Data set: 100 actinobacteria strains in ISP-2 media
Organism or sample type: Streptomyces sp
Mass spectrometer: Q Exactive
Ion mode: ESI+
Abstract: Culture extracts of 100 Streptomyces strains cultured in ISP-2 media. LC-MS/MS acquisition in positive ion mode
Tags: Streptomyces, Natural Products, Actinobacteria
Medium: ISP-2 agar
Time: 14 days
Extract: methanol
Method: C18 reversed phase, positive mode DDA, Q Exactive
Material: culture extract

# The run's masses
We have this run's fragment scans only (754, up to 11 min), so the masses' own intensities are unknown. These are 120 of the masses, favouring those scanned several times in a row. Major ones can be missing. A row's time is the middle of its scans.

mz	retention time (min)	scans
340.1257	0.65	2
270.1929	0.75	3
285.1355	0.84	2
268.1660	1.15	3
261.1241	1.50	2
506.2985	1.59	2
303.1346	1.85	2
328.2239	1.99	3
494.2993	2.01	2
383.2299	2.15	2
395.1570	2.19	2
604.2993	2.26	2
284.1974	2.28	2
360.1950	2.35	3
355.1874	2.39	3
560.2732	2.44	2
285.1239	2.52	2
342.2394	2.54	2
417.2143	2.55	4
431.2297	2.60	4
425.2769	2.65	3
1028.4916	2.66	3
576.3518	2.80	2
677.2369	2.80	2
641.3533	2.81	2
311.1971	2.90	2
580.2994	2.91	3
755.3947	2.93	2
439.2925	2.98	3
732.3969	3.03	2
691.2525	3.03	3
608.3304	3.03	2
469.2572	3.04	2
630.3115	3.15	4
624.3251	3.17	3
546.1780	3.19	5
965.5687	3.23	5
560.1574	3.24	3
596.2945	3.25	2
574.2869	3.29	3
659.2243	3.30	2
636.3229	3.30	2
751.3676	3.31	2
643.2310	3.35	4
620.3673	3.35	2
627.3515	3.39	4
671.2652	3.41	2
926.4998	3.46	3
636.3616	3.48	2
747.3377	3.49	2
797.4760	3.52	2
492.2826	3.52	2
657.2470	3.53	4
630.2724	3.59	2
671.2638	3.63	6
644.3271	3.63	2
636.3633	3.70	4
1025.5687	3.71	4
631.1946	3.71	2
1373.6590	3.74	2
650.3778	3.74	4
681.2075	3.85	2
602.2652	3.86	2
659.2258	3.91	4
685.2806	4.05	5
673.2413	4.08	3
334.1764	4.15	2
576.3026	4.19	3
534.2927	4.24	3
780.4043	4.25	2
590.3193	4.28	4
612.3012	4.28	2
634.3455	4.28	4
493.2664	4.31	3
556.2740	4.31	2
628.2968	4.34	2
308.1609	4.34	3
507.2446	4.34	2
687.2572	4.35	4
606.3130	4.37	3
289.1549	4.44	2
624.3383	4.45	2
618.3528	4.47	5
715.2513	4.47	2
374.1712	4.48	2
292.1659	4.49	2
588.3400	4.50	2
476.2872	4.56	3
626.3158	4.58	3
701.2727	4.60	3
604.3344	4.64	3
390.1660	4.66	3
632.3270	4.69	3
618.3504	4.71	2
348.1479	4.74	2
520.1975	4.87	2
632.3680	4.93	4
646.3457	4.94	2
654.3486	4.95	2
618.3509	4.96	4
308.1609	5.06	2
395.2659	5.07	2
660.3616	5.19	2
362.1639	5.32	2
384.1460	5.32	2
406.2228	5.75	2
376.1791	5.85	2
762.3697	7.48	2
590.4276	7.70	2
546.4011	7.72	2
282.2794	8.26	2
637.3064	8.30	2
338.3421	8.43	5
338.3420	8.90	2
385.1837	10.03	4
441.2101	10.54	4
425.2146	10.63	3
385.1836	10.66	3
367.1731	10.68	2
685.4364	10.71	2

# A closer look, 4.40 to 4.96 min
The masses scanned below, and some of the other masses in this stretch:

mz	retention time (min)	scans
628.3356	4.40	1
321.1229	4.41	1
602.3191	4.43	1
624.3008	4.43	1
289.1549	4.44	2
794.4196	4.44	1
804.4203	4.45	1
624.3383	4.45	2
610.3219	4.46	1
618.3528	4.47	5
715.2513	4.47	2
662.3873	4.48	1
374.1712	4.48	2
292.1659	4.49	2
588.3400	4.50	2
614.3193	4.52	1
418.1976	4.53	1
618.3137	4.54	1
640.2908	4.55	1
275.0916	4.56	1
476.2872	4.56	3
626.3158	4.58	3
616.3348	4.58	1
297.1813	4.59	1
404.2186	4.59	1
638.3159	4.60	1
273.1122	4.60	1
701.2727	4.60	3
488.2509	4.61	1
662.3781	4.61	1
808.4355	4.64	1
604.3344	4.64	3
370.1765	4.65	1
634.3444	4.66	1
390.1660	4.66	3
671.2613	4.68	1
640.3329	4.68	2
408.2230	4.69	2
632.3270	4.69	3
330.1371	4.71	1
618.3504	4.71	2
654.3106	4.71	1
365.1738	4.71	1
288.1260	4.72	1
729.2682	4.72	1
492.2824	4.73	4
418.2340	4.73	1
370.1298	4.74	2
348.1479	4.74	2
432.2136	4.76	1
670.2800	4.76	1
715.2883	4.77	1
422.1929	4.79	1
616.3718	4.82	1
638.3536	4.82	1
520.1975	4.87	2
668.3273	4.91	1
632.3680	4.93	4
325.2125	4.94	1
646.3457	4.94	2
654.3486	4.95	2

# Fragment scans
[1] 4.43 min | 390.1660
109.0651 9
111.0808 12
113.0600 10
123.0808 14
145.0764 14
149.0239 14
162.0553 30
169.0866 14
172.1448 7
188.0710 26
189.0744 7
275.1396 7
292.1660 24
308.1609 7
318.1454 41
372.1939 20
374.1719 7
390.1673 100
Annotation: Tentative composition C19H24N3O6+. This ion alone may not settle the call.
Peaks: 109.0651: C7H9O+ | 111.0808: C7H11O+ | 113.0600: C6H9O2+ | 123.0808: C8H11O+ | 145.0764: C9H9N2+ | 149.0239: C8H5O3+ | 162.0553: C9H8NO2+ | 169.0866: C9H13O3+ | 172.1448: C8H18N3O+ | 188.0710: C11H10NO2+ | 275.1396: C15H19N2O3+ | 292.1660: C15H22N3O3+ (loss of C4H2O3) | 308.1609: C15H22N3O4+ (loss of C4H2O2) | 318.1454: C16H20N3O4+ (loss of C3H4O2) | 390.1673: C19H24N3O6+ precursor

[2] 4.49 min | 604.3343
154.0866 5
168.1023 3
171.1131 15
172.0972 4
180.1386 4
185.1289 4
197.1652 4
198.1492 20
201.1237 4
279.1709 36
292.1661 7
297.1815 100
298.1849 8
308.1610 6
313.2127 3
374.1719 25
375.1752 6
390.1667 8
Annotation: C30H46N5O8+; most likely C30H45N5O8 as [M+H]+. No structure assigned. This ion alone may not settle the call.
Peaks: 154.0866: C8H12NO2+ | 171.1131: C8H15N2O2+ | 180.1386: C11H18NO+ | 197.1652: C11H21N2O+ | 198.1492: C11H20NO2+ | 279.1709: C15H23N2O3+ | 292.1661: C15H22N3O3+ | 297.1815: C15H25N2O4+ | 308.1610: C15H22N3O4+ | 374.1719: C19H24N3O5+ | 390.1667: C19H24N3O6+

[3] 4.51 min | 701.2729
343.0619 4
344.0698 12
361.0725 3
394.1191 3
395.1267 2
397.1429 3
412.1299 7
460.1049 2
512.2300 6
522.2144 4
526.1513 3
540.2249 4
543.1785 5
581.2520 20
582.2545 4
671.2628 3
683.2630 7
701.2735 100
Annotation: Precursor loses H2O to 683.2630, CH2O to 671.2628. Tentative formulas, best first: C38H41N2O11+, score 0.09.

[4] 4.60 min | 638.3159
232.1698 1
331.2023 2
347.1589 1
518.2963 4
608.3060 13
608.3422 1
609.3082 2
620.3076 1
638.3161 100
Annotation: Tentative composition C31H45N5NaO8+.
Peaks: 232.1698: C15H22NO+ | 608.3060: C30H43N5NaO7+ (loss of CH2O) | 620.3076: C31H43N5NaO7+ (loss of H2O) | 638.3161: C31H45N5NaO8+ precursor
Chance of each structure for C31H45N5O8 [M+Na]+: CCOC(=O)C=CC(CC(C)C)NC(=O)CC1NC(=O)C(CO)NC(=O)C(C(C)C)NC(=O)C(Cc2ccccc2)NC1=O: 0.32 | CCOC(=O)C=CC(CC(C)C)NC(=O)C1CC(=O)NC(Cc2ccccc2)C(=O)NC(C(C)C)C(=O)NC(CO)C(=O)N1: 0.20 | something else: 0.48

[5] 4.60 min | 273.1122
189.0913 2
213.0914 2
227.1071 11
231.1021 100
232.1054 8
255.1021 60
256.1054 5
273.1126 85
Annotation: C16H17O4+; most likely C16H16O4 as [M+H]+. No structure assigned.
Peaks: 227.1071: C15H15O2+ (loss of CH2O2) | 231.1021: C14H15O3+ (loss of C2H2O) | 255.1021: C16H15O3+ (loss of H2O) | 273.1126: C16H17O4+ precursor
Chance of each structure for C16H16O4 [M+H]+: 3,9-dihydroxy-8-methoxy-3-methyl-2,4-dihydroanthracen-1-one, COc1cccc2cc3c(c(O)c12)C(=O)CC(C)(O)C3: 0.11 | something else: 0.89

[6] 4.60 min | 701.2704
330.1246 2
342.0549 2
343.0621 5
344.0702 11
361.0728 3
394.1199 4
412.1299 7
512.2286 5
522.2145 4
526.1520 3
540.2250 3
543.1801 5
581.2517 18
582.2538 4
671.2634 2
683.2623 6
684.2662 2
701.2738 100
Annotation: Precursor loses H2O to 683.2623. Tentative formulas, best first: C35H42FN2O12+, score 0.77; C38H41N2O11+, score 0.18. The first would be C35H41FN2O12 as [M+H]+. Under C35H42FN2O12+: fragments: 683.2623 C35H40FN2O11+, 671.2634 C34H40FN2O11+, 526.1520 C27H25FNO9+, 361.0728 C18H14FO7+.

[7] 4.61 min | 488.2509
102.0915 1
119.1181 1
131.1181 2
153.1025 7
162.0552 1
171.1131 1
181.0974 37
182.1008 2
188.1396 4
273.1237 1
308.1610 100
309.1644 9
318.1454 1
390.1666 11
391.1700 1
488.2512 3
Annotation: Small ions: 153.1025 C8H13N2O+. Tentative formulas, best first: C24H34N5O6+, score 0.13.

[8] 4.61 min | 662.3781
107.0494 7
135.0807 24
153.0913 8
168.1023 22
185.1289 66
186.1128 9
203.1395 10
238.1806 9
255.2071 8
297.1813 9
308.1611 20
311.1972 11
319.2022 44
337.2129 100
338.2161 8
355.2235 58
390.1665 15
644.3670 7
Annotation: Small ions: 135.0807 C9H11O+, 107.0494 C7H7O+.

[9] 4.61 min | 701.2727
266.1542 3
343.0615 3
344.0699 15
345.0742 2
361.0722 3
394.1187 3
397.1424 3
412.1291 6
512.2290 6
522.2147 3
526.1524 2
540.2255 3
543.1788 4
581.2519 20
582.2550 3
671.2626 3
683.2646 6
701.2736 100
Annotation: Formula C35H41FN2O12 ([M+H]+), rings plus double bonds: 16. No structure assigned.
Peaks: 394.1187: C18H19FN2O7+• | 526.1524: C27H25FNO9+ | 671.2626: C34H40FN2O11+ (loss of CH2O) | 683.2646: C35H40FN2O11+ (loss of H2O) | 701.2736: C35H42FN2O12+ precursor

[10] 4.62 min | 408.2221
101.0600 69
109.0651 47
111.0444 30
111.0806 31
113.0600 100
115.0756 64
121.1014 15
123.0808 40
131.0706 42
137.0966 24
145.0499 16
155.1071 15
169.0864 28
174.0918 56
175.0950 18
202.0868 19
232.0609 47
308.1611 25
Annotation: Tentative composition C18H34NO9+.
Peaks: 101.0600: C5H9O2+ | 109.0651: C7H9O+ | 111.0444: C6H7O2+ | 111.0806: C7H11O+ | 113.0600: C6H9O2+ | 115.0756: C6H11O2+ | 121.1014: C9H13+ | 123.0808: C8H11O+ | 131.0706: C6H11O3+ | 137.0966: C9H13O+ | 145.0499: C6H9O4+ | 155.1071: C9H15O2+ | 169.0864: C9H13O3+ | 174.0918: C11H12NO+ | 202.0868: C12H12NO2+ | 308.1611: C17H24O5+•

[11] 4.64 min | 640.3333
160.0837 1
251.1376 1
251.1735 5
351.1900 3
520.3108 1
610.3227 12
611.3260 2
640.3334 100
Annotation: C31H47N5NaO8+; most likely C31H47N5O8 as [M+Na]+. No structure assigned.
Peaks: 251.1735: C12H24N2NaO2+ | 610.3227: C30H45N5NaO7+ (loss of CH2O) | 640.3334: C31H47N5NaO8+ precursor

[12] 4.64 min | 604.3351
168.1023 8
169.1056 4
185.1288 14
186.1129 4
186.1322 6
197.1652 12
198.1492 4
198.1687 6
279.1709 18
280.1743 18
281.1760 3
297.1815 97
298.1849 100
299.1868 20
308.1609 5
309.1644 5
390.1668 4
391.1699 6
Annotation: C30H46N5O8+; most likely C30H45N5O8 as [M+H]+. No structure assigned. This ion alone may not settle the call.
Peaks: 168.1023: C9H14NO2+ | 185.1288: C9H17N2O2+ | 197.1652: C11H21N2O+ | 279.1709: C15H23N2O3+ | 297.1815: C15H25N2O4+ | 308.1609: C15H22N3O4+ | 390.1668: C19H24N3O6+

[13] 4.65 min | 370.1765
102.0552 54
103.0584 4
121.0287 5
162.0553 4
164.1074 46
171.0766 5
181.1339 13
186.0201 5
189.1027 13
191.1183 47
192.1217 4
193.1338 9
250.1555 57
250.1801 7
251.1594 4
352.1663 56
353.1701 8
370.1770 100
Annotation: Tentative composition C20H24N3O4+.
Peaks: 102.0552: C4H8NO2+ | 121.0287: C7H5O2+ | 162.0553: C9H8NO2+ | 164.1074: C10H14NO+ | 171.0766: C7H11N2O3+ | 181.1339: C10H17N2O+ | 189.1027: C11H13N2O+ | 191.1183: C11H15N2O+ | 193.1338: C11H17N2O+ | 250.1555: C13H20N3O2+ | 352.1663: C20H22N3O3+ (loss of H2O) | 370.1770: C20H24N3O4+ precursor

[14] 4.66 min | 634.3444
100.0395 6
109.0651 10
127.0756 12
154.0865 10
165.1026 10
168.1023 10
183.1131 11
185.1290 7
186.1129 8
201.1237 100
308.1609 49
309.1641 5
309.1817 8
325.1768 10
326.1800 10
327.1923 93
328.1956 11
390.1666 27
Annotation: Small ions: 165.1026 C9H13N2O+, 154.0865 C8H12NO2+, 127.0756 C7H11O2+, 109.0651 C7H9O+, 100.0395 C4H6NO2+.

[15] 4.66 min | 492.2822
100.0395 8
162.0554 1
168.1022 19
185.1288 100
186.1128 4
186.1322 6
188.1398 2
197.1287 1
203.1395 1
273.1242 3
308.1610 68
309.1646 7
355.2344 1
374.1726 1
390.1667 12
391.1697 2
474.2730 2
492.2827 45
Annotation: Small ions: 100.0395 C4H6NO2+.

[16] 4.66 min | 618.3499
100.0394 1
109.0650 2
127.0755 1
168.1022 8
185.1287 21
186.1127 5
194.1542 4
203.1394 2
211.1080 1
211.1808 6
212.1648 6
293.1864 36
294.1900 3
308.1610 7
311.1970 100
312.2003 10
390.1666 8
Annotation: Appears at about the same time as scan 11, and together they fit one molecule, C31H47N5O8, as [M+Na]+ there and [M+H]+ here. That would make the ion C31H48N5O8+.
Peaks: 168.1022: C9H14NO2+ | 185.1287: C9H17N2O2+ | 186.1127: C9H16NO3+ | 211.1808: C12H23N2O+ | 212.1648: C12H22NO2+ | 293.1864: C16H25N2O3+ | 308.1610: C15H22N3O4+ | 311.1970: C16H27N2O4+ | 390.1666: C19H24N3O6+

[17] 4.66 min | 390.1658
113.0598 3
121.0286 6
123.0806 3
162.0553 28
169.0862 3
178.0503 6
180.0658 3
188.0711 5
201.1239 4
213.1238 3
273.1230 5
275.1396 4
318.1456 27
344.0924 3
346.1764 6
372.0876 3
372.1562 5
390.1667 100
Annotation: Tentative composition C19H24N3O6+.
Peaks: 113.0598: C6H9O2+ | 121.0286: C7H5O2+ | 123.0806: C8H11O+ | 162.0553: C9H8NO2+ | 169.0862: C9H13O3+ | 178.0503: C9H8NO3+ | 180.0658: C9H10NO3+ | 188.0711: C11H10NO2+ | 201.1239: C9H17N2O3+ | 213.1238: C10H17N2O3+ | 273.1230: C15H17N2O3+ | 275.1396: C15H19N2O3+ | 318.1456: C16H20N3O4+ (loss of C3H4O2) | 346.1764: C18H24N3O4+ (loss of CO2) | 372.1562: C19H22N3O5+ (loss of H2O) | 390.1667: C19H24N3O6+ precursor

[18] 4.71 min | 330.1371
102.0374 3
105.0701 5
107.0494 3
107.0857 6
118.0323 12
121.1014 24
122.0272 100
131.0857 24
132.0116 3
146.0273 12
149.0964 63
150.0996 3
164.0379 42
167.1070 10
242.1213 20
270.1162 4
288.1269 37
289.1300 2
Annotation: C15H24NO5S+; most likely C15H23NO5S as [M+H]+. No structure assigned.
Peaks: 105.0701: C8H9+ | 107.0857: C8H11+ | 118.0323: C4H8NOS+ | 121.1014: C9H13+ | 122.0272: C3H8NO2S+ | 131.0857: C10H11+ | 146.0273: C5H8NO2S+ | 149.0964: C10H13O+ | 164.0379: C5H10NO3S+ | 167.1070: C10H15O2+ | 242.1213: C12H20NO2S+ (loss of C3H4O3) | 270.1162: C13H20NO3S+ (loss of C2H4O2) | 288.1269: C13H22NO4S+ (loss of C2H2O)

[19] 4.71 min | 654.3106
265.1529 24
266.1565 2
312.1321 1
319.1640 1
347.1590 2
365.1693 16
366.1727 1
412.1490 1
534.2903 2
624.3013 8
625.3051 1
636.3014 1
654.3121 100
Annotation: Formula only (level 4): C35H37F2N9O2, [M+H]+.
Peaks: 347.1590: C24H21F2+ | 624.3013: C34H36F2N9O+ (loss of CH2O) | 636.3014: C35H36F2N9O+ (loss of H2O) | 654.3121: C35H38F2N9O2+ precursor

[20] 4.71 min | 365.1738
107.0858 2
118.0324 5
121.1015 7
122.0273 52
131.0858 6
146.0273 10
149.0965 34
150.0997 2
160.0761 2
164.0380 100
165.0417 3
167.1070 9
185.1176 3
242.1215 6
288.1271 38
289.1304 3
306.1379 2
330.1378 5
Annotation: C15H29N2O6S+; most likely C15H28N2O6S as [M+H]+. No structure assigned.
Peaks: 118.0324: C4H8NOS+ | 121.1015: C9H13+ | 122.0273: C3H8NO2S+ | 131.0858: C10H11+ | 146.0273: C5H8NO2S+ | 149.0965: C10H13O+ | 164.0380: C5H10NO3S+ | 167.1070: C10H15O2+ | 242.1215: C12H20NO2S+ | 288.1271: C13H22NO4S+ (loss of C2H7NO2) | 330.1378: C15H24NO5S+ (loss of H2O + NH3)

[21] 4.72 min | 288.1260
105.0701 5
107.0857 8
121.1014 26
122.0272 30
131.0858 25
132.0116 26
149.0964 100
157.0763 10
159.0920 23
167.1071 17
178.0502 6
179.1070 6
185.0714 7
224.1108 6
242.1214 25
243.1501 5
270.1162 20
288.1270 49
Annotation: Ion formula C13H22NO4S+; adduct and structure open.
Peaks: 105.0701: C8H9+ | 107.0857: C8H11+ | 121.1014: C9H13+ | 122.0272: C3H8NO2S+ | 131.0858: C10H11+ | 132.0116: C4H6NO2S+ | 149.0964: C10H13O+ | 167.1071: C10H15O2+ | 179.1070: C11H15O2+ | 224.1108: C12H18NOS+ (loss of CH2O2 + H2O) | 242.1214: C12H20NO2S+ (loss of CH2O2) | 270.1162: C13H20NO3S+ (loss of H2O) | 288.1270: C13H22NO4S+ precursor

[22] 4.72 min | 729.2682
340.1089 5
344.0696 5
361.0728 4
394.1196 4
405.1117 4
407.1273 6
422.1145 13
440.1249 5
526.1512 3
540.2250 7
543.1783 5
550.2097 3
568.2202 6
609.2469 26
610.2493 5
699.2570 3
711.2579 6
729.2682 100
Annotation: Precursor loses H2O to 711.2579, CH2O to 699.2570. Tentative formulas, best first: C27H45N4O19+, score 0.36.

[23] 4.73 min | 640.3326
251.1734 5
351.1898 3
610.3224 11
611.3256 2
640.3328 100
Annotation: C31H47N5NaO8+; most likely C31H47N5O8 as [M+Na]+. No structure assigned.
Peaks: 251.1734: C12H24N2NaO2+ | 610.3224: C30H45N5NaO7+ (loss of CH2O) | 640.3328: C31H47N5NaO8+ precursor

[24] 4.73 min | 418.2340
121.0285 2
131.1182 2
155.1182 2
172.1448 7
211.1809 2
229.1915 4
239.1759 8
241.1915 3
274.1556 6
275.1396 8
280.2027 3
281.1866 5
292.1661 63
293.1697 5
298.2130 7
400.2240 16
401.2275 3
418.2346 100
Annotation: C22H32N3O5+; most likely C22H31N3O5 as [M+H]+. No structure assigned.
Peaks: 172.1448: C8H18N3O+ | 229.1915: C12H25N2O2+ | 239.1759: C13H23N2O2+ | 241.1915: C13H25N2O2+ | 274.1556: C15H20N3O2+ | 275.1396: C15H19N2O3+ | 280.2027: C15H26N3O2+ | 281.1866: C15H25N2O3+ | 292.1661: C15H22N3O3+ | 298.2130: C15H28N3O3+ | 400.2240: C22H30N3O4+ (loss of H2O) | 418.2346: C22H32N3O5+ precursor

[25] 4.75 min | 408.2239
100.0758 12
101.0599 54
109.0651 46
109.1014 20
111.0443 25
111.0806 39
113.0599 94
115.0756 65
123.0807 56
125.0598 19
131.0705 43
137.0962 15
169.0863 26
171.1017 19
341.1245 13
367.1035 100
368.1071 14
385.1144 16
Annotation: C18H34NO9+; most likely C18H30O9 as [M+NH4]+. No structure assigned.
Peaks: 101.0599: C5H9O2+ | 109.0651: C7H9O+ | 109.1014: C8H13+ | 111.0443: C6H7O2+ | 111.0806: C7H11O+ | 113.0599: C6H9O2+ | 115.0756: C6H11O2+ | 123.0807: C8H11O+ | 125.0598: C7H9O2+ | 131.0705: C6H11O3+ | 137.0962: C9H13O+ | 169.0863: C9H13O3+ | 171.1017: C9H15O3+

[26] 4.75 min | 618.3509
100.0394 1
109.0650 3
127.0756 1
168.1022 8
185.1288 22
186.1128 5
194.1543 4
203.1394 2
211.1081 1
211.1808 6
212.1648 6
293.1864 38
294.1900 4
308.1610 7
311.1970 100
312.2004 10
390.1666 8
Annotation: Appears at about the same time as scan 11, and together they fit one molecule, C31H47N5O8, as [M+Na]+ there and [M+H]+ here. So this ion is probably C31H48N5O8+.
Peaks: 168.1022: C9H14NO2+ | 185.1288: C9H17N2O2+ | 186.1128: C9H16NO3+ | 211.1808: C12H23N2O+ | 212.1648: C12H22NO2+ | 293.1864: C16H25N2O3+ | 308.1610: C15H22N3O4+ | 311.1970: C16H27N2O4+ | 390.1666: C19H24N3O6+

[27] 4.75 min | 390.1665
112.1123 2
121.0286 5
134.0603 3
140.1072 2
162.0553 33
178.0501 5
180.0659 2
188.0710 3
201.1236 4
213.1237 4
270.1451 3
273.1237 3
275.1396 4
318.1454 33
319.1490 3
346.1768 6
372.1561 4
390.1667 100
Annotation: Tentative composition C19H24N3O6+.
Peaks: 112.1123: C7H14N+ | 121.0286: C7H5O2+ | 134.0603: C8H8NO+ | 140.1072: C8H14NO+ | 162.0553: C9H8NO2+ | 178.0501: C9H8NO3+ | 180.0659: C9H10NO3+ | 188.0710: C11H10NO2+ | 201.1236: C9H17N2O3+ | 213.1237: C10H17N2O3+ | 270.1451: C12H20N3O4+ | 273.1237: C15H17N2O3+ | 275.1396: C15H19N2O3+ | 318.1454: C16H20N3O4+ (loss of C3H4O2) | 346.1768: C18H24N3O4+ (loss of CO2) | 372.1561: C19H22N3O5+ (loss of H2O) | 390.1667: C19H24N3O6+ precursor

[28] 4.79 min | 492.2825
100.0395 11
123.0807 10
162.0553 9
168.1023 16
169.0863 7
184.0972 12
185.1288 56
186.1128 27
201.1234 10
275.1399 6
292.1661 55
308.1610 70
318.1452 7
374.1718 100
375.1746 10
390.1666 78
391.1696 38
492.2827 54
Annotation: Small ions: 123.0807 C8H11O+, 100.0395 C4H6NO2+.

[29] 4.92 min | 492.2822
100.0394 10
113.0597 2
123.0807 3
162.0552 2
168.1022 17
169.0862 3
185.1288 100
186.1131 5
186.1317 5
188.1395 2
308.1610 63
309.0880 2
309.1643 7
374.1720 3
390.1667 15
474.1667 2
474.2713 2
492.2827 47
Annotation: Small ions: 100.0394 C4H6NO2+.

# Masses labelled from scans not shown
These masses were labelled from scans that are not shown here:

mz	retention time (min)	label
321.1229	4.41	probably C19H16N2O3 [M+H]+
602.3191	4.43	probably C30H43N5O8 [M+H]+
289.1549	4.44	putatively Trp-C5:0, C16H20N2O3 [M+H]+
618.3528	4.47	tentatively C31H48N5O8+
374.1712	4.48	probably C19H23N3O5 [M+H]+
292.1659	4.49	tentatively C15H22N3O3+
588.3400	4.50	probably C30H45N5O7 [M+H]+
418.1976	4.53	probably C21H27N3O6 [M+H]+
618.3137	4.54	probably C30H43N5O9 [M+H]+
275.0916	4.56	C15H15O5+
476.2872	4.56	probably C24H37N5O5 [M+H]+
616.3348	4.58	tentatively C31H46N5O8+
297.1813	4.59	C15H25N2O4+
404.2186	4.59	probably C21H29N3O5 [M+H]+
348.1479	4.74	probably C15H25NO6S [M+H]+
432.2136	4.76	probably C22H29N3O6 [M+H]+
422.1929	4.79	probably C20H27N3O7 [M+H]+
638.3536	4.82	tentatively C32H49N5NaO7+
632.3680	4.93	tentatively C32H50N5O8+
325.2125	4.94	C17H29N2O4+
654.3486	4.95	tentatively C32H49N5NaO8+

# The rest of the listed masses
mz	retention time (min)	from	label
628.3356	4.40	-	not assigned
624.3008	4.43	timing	probably [M+Na]+ of the molecule that gives 602.3191 (C30H43N5O8)
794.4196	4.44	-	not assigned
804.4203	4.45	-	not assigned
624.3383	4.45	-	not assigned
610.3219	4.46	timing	probably [M+Na]+ of the molecule that gives 588.3400 (C30H45N5O7)
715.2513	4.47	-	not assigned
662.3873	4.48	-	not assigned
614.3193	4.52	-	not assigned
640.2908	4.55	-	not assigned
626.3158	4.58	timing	probably [M+Na]+ of the molecule that gives 604.3344 (C30H45N5O8)
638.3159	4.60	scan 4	tentatively C31H45N5NaO8+
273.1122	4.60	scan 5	probably C16H16O4 [M+H]+
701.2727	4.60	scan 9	probably C35H41FN2O12 [M+H]+
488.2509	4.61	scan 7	not assigned
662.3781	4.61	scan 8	not assigned
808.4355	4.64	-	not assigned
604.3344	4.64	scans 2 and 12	probably C30H45N5O8 [M+H]+
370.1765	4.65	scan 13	tentatively C20H24N3O4+
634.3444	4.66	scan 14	not assigned
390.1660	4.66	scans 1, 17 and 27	tentatively C19H24N3O6+
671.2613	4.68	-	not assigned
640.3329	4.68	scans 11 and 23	probably C31H47N5O8 [M+Na]+
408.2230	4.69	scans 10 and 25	probably C18H30O9 [M+NH4]+
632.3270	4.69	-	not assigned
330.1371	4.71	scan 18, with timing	probably [M+H-H2O]+ of the molecule that gives 348.1479 (C15H25NO6S)
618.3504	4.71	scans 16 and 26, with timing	probably [M+H]+ of the molecule that gives 640.3329 (C31H47N5O8)
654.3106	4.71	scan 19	probably C35H37F2N9O2 [M+H]+
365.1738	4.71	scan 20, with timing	probably [M+NH4]+ of the molecule that gives 348.1479 (C15H25NO6S)
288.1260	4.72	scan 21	C13H22NO4S+
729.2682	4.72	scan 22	not assigned
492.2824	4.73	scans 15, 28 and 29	not assigned
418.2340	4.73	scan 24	probably C22H31N3O5 [M+H]+
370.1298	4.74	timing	probably [M+Na]+ of the molecule that gives 348.1479 (C15H25NO6S)
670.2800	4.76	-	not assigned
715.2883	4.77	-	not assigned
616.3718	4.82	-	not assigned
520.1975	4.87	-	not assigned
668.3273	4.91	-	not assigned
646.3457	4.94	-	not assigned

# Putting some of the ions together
- At 4.43 min, 2 masses probably come from one molecule, C30H43N5O8: 602.3191 [M+H]+ and 624.3008 [M+Na]+.
- At 4.50 min, 2 masses probably come from one molecule, C30H45N5O7: 588.3400 [M+H]+ and 610.3219 [M+Na]+.
- At 4.64 min, 2 masses probably come from one molecule, C30H45N5O8: 604.3344 [M+H]+ and 626.3158 [M+Na]+.
- At 4.68 min, 2 masses probably come from one molecule, C31H47N5O8: 640.3329 [M+Na]+ and 618.3504 [M+H]+.
- At 4.74 min, 4 masses probably come from one molecule, C15H25NO6S: 348.1479 [M+H]+, 370.1298 [M+Na]+, 365.1738 [M+NH4]+ and 330.1371 [M+H-H2O]+.